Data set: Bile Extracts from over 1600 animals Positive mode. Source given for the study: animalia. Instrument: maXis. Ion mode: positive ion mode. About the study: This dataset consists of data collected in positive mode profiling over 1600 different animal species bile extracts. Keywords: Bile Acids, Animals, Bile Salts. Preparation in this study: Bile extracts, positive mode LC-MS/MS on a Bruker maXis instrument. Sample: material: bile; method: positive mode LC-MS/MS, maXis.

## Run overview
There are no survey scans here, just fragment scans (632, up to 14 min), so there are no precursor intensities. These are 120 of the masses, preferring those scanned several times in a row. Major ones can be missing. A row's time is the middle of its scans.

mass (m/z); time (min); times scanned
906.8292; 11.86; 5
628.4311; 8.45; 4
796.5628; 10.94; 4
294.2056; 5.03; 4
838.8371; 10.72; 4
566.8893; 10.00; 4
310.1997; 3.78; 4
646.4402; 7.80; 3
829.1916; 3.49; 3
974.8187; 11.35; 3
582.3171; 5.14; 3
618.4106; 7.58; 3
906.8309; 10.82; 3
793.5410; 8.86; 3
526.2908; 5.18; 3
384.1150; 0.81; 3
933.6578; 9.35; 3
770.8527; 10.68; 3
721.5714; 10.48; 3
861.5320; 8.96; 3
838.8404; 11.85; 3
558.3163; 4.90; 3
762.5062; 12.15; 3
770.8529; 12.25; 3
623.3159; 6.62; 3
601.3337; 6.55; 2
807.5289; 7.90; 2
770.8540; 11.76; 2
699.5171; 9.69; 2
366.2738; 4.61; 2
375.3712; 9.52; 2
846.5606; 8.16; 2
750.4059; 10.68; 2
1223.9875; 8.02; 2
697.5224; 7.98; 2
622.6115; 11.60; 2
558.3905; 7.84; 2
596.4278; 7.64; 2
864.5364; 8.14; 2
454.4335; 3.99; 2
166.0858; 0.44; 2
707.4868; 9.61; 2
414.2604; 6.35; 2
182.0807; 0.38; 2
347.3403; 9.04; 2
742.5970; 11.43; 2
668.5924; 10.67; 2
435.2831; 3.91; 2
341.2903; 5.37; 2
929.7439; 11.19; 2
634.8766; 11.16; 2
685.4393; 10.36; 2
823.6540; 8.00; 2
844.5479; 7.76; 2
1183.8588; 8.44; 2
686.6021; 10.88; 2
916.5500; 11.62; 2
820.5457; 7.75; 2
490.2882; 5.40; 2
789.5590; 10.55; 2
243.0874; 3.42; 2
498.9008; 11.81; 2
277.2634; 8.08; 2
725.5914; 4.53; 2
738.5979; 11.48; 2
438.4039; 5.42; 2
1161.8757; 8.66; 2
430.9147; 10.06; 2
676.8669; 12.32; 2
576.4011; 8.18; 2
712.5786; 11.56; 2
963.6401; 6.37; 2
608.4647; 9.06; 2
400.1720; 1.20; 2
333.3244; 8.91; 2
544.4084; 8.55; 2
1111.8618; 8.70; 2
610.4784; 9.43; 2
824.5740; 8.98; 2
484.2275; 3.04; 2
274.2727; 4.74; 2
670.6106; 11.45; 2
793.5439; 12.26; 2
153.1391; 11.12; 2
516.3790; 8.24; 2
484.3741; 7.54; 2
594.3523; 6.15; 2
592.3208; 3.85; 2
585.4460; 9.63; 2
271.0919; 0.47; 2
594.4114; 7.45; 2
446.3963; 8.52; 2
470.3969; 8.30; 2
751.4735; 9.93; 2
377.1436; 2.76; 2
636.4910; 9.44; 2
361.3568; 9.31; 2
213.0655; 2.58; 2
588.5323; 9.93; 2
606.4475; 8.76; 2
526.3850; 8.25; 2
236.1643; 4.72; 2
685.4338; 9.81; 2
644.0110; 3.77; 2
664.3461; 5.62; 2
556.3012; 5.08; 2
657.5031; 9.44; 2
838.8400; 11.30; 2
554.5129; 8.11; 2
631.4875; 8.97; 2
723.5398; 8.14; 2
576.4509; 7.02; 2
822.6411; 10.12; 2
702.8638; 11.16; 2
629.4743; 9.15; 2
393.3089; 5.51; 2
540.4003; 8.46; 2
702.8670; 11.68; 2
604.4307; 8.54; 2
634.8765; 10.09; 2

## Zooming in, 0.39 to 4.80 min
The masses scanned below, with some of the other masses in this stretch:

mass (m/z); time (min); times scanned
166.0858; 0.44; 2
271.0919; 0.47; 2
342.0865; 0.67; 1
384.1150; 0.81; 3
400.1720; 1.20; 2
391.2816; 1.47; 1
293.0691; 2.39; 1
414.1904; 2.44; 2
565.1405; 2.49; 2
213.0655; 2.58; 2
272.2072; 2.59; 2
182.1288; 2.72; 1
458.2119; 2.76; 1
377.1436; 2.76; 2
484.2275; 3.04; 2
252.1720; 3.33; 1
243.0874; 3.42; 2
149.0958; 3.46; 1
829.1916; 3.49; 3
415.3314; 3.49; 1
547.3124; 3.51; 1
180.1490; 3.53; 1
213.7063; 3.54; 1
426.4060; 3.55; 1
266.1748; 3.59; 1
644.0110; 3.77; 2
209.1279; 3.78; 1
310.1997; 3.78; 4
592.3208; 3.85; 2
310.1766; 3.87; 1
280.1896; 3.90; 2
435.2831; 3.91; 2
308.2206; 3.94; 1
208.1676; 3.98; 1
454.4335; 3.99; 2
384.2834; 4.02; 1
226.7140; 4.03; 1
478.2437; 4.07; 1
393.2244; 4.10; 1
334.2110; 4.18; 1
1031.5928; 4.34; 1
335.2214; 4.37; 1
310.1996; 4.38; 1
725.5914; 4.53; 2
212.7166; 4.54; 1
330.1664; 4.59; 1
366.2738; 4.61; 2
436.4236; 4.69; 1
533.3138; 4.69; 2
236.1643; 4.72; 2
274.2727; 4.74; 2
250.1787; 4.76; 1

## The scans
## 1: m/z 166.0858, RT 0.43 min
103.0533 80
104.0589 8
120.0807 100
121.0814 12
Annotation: C9H11NO2, seen as [M+H]+; assigned to Phenylalanine, NC(Cc1ccccc1)C(=O)O. Confidence 0.92. Class: Carboxylic acids and derivatives.
Candidates for C9H11NO2 [M+H]+, with the chance of each:
- Phenylalanine, NC(Cc1ccccc1)C(=O)O, p=92%
- something else, p=8%
Assigned peaks:
- 103.0533: C8H7+ (loss of CH5NO2)
- 120.0807: C8H10N+ phenylalanine immonium

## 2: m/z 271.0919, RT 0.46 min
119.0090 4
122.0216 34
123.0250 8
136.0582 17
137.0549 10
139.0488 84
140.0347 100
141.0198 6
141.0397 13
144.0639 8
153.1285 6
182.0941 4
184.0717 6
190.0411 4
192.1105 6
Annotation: C11H15N2O6+; most likely C11H14N2O6 as [M+H]+. No structure assigned. Confidence 0.92.
Candidates for C11H14N2O6 [M+H]+, with the chance of each:
- NC(=O)c1cccn(C2OC(CO)C(O)C2O)c1=O, p=25%
- 1 Beta-ribofuranosylpyridin-4-one 3-carboxamide, NC(=O)c1cn(C2OC(CO)C(O)C2O)ccc1=O, p=7%
- something else, p=68%
Assigned peaks:
- 119.0090: C2H3N2O4+ (loss of C9H12O2)
- 137.0549: C3H9N2O4+ (loss of C8H6O2)
- 139.0488: C6H7N2O2+ (loss of C5H8O4)
- 140.0347: C6H6NO3+ (loss of C5H9NO3)

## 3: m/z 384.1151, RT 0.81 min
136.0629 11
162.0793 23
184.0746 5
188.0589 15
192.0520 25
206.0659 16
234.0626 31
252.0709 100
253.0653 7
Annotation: [M+H]+, C14H17N5O8, O=C(O)CC(Nc1ncnc2c1ncn2C1OC(CO)C(O)C1O)C(=O)O, S-N6-succinyladenosine [level 2].
Assigned peaks:
- 192.0520: C7H6N5O2+ (loss of C7H12O6)

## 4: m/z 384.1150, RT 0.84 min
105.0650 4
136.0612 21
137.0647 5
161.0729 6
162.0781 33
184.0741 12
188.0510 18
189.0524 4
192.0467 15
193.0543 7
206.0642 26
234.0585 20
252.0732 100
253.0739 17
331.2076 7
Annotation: S-N6-succinyladenosine, C14H17N5O8, [M+H]+, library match (level 2). SMILES O=C(O)CC(Nc1ncnc2c1ncn2C1OC(CO)C(O)C1O)C(=O)O.
Assigned peaks:
- 162.0781: C7H8N5+
- 252.0732: C9H10N5O4+ (*n1cnc2c(NC(CC(=O)O)C(=O)O)ncnc21)

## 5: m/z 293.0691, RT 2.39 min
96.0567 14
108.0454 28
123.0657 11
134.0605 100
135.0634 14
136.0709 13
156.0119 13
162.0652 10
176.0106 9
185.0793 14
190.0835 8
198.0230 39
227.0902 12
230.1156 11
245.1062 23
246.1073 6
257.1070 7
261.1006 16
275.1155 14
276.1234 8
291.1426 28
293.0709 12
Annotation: C12H12N4O3S, seen as [M+H]+; assigned to N4-Acetylsulfadiazine, CC(=O)Nc1ccc(S(=O)(=O)Nc2ncccn2)cc1. Confidence 0.96. Class: Benzene and substituted derivatives.
Candidates for C12H12N4O3S [M+H]+, with the chance of each:
- N4-Acetylsulfadiazine, CC(=O)Nc1ccc(S(=O)(=O)Nc2ncccn2)cc1, p=96%
- something else, p=4%
Assigned peaks:
- 108.0454: C6H6NO+ (loss of C6H7N3O2S)
- 123.0657: C5H7N4+ (loss of C7H6O3S)
- 134.0605: C8H8NO+ (*c1ccc(NC(C)=O)cc1)
- 156.0119: C6H6NO2S+ (loss of C6H7N3O)
- 162.0652: C8H8N3O+ (loss of C4H5NO2S)
- 198.0230: C8H8NO3S+ (*S(=O)(=O)c1ccc(NC(C)=O)cc1)
- 293.0709: precursor

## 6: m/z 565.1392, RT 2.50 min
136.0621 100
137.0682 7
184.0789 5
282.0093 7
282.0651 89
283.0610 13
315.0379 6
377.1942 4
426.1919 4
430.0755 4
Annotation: Best ion formula, uncertain: C20H25N10O6S2+. Confidence 0.68.
Candidates for C20H24N10O6S2 [M+H]+, with the chance of each:
- Nc1ncnc2c1ncn2C1OC(CSSCC2OC(n3cnc4c(N)ncnc43)C(O)C2O)C(O)C1O, p=35%
- Nc1ncnc2c1ncn2C1OC(CO)C(SSC2C(CO)OC(n3cnc4c(N)ncnc43)C2O)C1O, p=12%
- something else, p=53%
Assigned peaks:
- 136.0621: C5H6N5+
- 430.0755: C17H16N7O3S2+ (loss of C3H9N3O3)

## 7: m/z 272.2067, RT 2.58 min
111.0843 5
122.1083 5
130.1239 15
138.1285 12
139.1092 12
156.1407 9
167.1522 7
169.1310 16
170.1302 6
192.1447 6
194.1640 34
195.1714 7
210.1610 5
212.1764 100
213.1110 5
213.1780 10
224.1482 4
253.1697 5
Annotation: Low-mass fragments fit 138.1285 C9H16N+, 130.1239 C7H16NO+.

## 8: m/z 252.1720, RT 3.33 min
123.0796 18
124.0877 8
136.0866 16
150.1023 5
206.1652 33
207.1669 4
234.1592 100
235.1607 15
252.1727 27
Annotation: C13H22N3O2+; most likely C13H21N3O2 as [M+H]+. No structure assigned. Confidence 0.89.
Assigned peaks:
- 123.0796: C8H11O+ (loss of C5H11N3O)
- 124.0877: C6H10N3+ (loss of C7H12O2)
- 136.0866: C7H10N3+ (loss of C6H12O2)
- 150.1023: C8H12N3+ (loss of C5H10O2)
- 206.1652: C12H20N3+ (loss of CH2O2)
- 234.1592: C13H20N3O+ (loss of H2O)
- 252.1727: precursor

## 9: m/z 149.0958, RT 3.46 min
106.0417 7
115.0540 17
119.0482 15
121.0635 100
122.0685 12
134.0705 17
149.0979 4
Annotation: Ion formula C10H13O+; adduct and structure open. Confidence 0.96.
Candidates for C10H12O [M+H]+, with the chance of each:
- Anethole, CC=Cc1ccc(OC)cc1, p=21%
- something else, p=79%
Assigned peaks:
- 115.0540: C9H7+
- 119.0482: C8H7O+ (loss of C2H6)
- 121.0635: C8H9O+ (loss of C2H4)

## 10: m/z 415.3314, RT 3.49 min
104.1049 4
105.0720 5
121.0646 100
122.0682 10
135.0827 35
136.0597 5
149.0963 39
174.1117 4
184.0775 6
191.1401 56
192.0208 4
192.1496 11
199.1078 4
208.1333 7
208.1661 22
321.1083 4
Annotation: Best ion formula, uncertain: C26H43N2O2+. Confidence 0.54.
Assigned peaks:
- 121.0646: C8H9O+
- 149.0963: C10H13O+
- 208.1333: C12H18NO2+

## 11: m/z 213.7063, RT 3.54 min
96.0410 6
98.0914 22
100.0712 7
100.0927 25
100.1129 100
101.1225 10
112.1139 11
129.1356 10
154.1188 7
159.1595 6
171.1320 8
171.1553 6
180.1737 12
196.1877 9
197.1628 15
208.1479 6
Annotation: Unassigned.

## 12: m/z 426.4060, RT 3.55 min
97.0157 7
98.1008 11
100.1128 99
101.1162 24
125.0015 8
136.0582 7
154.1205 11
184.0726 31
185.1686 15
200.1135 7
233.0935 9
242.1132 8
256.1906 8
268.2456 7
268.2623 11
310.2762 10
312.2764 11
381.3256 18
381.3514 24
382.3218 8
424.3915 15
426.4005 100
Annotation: Mass differences fit C2H7N to 381.3514. Low-mass fragments fit 100.1128 C6H14N+.

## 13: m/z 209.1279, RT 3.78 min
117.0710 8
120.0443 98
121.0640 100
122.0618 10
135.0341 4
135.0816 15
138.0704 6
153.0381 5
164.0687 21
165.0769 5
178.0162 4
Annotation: Best ion formula, uncertain: C11H17N2O2+. Confidence 0.69.
Assigned peaks:
- 117.0710: C9H9+ (loss of C2H8N2O2)
- 120.0443: C7H6NO+ (loss of C4H11NO)
- 121.0640: C8H9O+ (loss of C3H8N2O)
- 135.0816: C9H11O+ (loss of C2H6N2O)

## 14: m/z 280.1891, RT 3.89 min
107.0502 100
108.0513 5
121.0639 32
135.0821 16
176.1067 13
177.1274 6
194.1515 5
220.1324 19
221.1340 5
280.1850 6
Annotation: Ion formula C16H26NO3+; adduct and structure open. Confidence 0.99.
Assigned peaks:
- 107.0502: C7H7O+ (loss of C9H19NO2)
- 121.0639: C8H9O+ (loss of C8H17NO2)
- 176.1067: C11H14NO+ (loss of C5H12O2)
- 177.1274: C12H17O+ (loss of C4H9NO2)
- 220.1324: C13H18NO2+ (loss of C3H8O)

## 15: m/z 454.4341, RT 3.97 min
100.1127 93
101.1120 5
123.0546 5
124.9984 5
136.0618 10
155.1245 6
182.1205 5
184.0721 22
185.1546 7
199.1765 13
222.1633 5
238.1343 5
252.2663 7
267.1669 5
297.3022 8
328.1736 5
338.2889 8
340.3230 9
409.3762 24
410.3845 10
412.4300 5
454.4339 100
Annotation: Mass differences fit C2H7N to 409.3762. Low-mass fragments fit 100.1127 C6H14N+.

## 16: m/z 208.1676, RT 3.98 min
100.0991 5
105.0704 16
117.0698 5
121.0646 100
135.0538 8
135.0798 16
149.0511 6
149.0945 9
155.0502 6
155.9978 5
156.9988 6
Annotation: Candidate ion formulas, none certain: C13H22NO+ 0.24.

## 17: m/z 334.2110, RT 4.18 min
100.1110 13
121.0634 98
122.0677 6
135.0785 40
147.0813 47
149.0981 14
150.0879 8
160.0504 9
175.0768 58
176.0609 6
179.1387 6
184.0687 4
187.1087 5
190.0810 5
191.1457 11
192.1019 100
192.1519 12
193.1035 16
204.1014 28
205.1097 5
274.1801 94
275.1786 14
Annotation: Candidate ion formulas, none certain: C18H28N3O3+ 0.43. Low-mass fragments fit 100.1110 C6H14N+.

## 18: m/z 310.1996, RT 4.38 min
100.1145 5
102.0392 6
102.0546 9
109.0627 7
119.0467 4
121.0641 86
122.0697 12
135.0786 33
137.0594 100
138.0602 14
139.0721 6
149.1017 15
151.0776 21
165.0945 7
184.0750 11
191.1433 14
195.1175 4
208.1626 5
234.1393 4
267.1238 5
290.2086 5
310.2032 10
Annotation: Ion formula C17H28NO4+; adduct and structure open. Confidence 0.92.
Assigned peaks:
- 102.0546: C4H8NO2+
- 121.0641: C8H9O+ (loss of C9H19NO3)
- 137.0594: C8H9O2+ (loss of C9H19NO2)
- 191.1433: C13H19O+ (loss of C4H9NO3)
- 195.1175: C15H15+
- 310.2032: precursor

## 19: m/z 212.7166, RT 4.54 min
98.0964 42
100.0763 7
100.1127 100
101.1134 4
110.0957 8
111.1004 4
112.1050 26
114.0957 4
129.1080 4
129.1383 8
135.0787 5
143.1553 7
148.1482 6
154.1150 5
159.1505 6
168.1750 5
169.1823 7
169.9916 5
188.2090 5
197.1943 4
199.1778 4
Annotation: No annotation.

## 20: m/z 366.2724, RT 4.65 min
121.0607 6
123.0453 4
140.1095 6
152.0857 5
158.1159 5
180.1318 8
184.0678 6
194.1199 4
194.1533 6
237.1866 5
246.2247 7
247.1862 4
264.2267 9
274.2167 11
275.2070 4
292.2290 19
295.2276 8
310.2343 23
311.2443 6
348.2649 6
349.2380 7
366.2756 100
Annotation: Mass differences fit H2O to 348.2649.

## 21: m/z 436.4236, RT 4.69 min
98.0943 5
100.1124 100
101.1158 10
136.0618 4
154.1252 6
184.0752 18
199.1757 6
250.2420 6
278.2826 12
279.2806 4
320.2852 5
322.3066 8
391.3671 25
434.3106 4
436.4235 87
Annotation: Candidate ion formulas, none certain: C27H54N3O+ 0.18. Mass differences fit C2H7N to 391.3671. Low-mass fragments fit 100.1124 C6H14N+.

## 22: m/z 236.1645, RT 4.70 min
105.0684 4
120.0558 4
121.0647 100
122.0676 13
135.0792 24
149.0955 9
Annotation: Ion formula C14H22NO2+; adduct and structure open. Confidence 1.00.
Assigned peaks:
- 121.0647: C8H9O+ (loss of C6H13NO)
- 135.0792: C9H11O+ (loss of C5H11NO)
- 149.0955: C10H13O+ (loss of C4H9NO)

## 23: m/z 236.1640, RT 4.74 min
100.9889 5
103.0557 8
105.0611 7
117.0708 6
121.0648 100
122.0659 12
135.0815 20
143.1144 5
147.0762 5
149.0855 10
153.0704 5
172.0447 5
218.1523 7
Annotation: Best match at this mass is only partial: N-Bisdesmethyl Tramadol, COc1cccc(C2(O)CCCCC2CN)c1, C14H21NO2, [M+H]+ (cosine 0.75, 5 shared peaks). Candidate ion formulas, none certain: C14H22NO2+ 0.87. The first would be C14H21NO2 as [M+H]+. Assuming C14H22NO2+: assigned ions: 218.1523 C14H20NO+, 135.0815 C9H11O+, 121.0648 C8H9O+, 117.0708 C9H9+.

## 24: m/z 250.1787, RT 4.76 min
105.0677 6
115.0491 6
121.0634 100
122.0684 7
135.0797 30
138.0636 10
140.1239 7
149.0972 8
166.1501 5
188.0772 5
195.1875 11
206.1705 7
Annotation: Best ion formula, uncertain: C15H24NO2+. Confidence 0.71.
Assigned peaks:
- 121.0634: C8H9O+ (loss of C7H15NO)
- 135.0797: C9H11O+ (loss of C6H13NO)
- 149.0972: C10H13O+ (loss of C5H11NO)

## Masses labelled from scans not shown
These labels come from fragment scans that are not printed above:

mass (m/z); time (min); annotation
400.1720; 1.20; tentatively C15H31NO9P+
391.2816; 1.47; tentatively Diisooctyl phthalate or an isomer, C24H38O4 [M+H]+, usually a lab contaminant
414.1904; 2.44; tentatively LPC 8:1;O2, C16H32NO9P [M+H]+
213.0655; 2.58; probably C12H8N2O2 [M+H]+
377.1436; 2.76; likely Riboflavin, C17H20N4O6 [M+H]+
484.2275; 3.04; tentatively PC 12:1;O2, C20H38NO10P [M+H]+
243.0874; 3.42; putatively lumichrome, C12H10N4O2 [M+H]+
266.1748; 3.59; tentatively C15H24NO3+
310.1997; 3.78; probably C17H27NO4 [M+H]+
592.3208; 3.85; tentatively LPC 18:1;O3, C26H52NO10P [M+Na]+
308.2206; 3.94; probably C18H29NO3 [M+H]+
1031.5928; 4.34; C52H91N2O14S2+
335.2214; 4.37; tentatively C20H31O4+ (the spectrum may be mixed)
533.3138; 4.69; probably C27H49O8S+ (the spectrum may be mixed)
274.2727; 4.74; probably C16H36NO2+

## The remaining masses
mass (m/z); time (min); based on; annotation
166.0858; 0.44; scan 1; Phenylalanine, C9H11NO2 [M+H]+
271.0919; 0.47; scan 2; probably C11H14N2O6 [M+H]+
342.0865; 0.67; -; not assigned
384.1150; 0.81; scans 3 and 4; putatively S-N6-succinyladenosine, C14H17N5O8 [M+H]+
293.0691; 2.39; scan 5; N4-Acetylsulfadiazine, C12H12N4O3S [M+H]+
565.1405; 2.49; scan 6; tentatively C20H25N10O6S2+
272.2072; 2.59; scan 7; not assigned
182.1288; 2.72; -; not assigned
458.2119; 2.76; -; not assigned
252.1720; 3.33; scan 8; probably C13H21N3O2 [M+H]+
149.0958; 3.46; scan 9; C10H13O+
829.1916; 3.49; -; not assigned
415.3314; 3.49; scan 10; tentatively C26H43N2O2+
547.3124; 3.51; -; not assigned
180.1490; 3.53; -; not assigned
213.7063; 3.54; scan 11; not assigned
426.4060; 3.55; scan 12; not assigned
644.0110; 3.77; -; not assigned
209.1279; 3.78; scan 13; tentatively C11H17N2O2+
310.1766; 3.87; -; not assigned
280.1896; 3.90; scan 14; C16H26NO3+
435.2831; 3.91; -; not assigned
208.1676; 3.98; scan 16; not assigned
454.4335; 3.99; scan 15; not assigned
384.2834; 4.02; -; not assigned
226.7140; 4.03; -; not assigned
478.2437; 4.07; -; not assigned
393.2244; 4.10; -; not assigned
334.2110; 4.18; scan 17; not assigned
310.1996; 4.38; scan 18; C17H28NO4+
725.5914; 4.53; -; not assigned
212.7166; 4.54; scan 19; not assigned
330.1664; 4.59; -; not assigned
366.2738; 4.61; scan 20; not assigned
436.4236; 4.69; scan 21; not assigned
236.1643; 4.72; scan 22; C14H22NO2+
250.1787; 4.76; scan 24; tentatively C15H24NO2+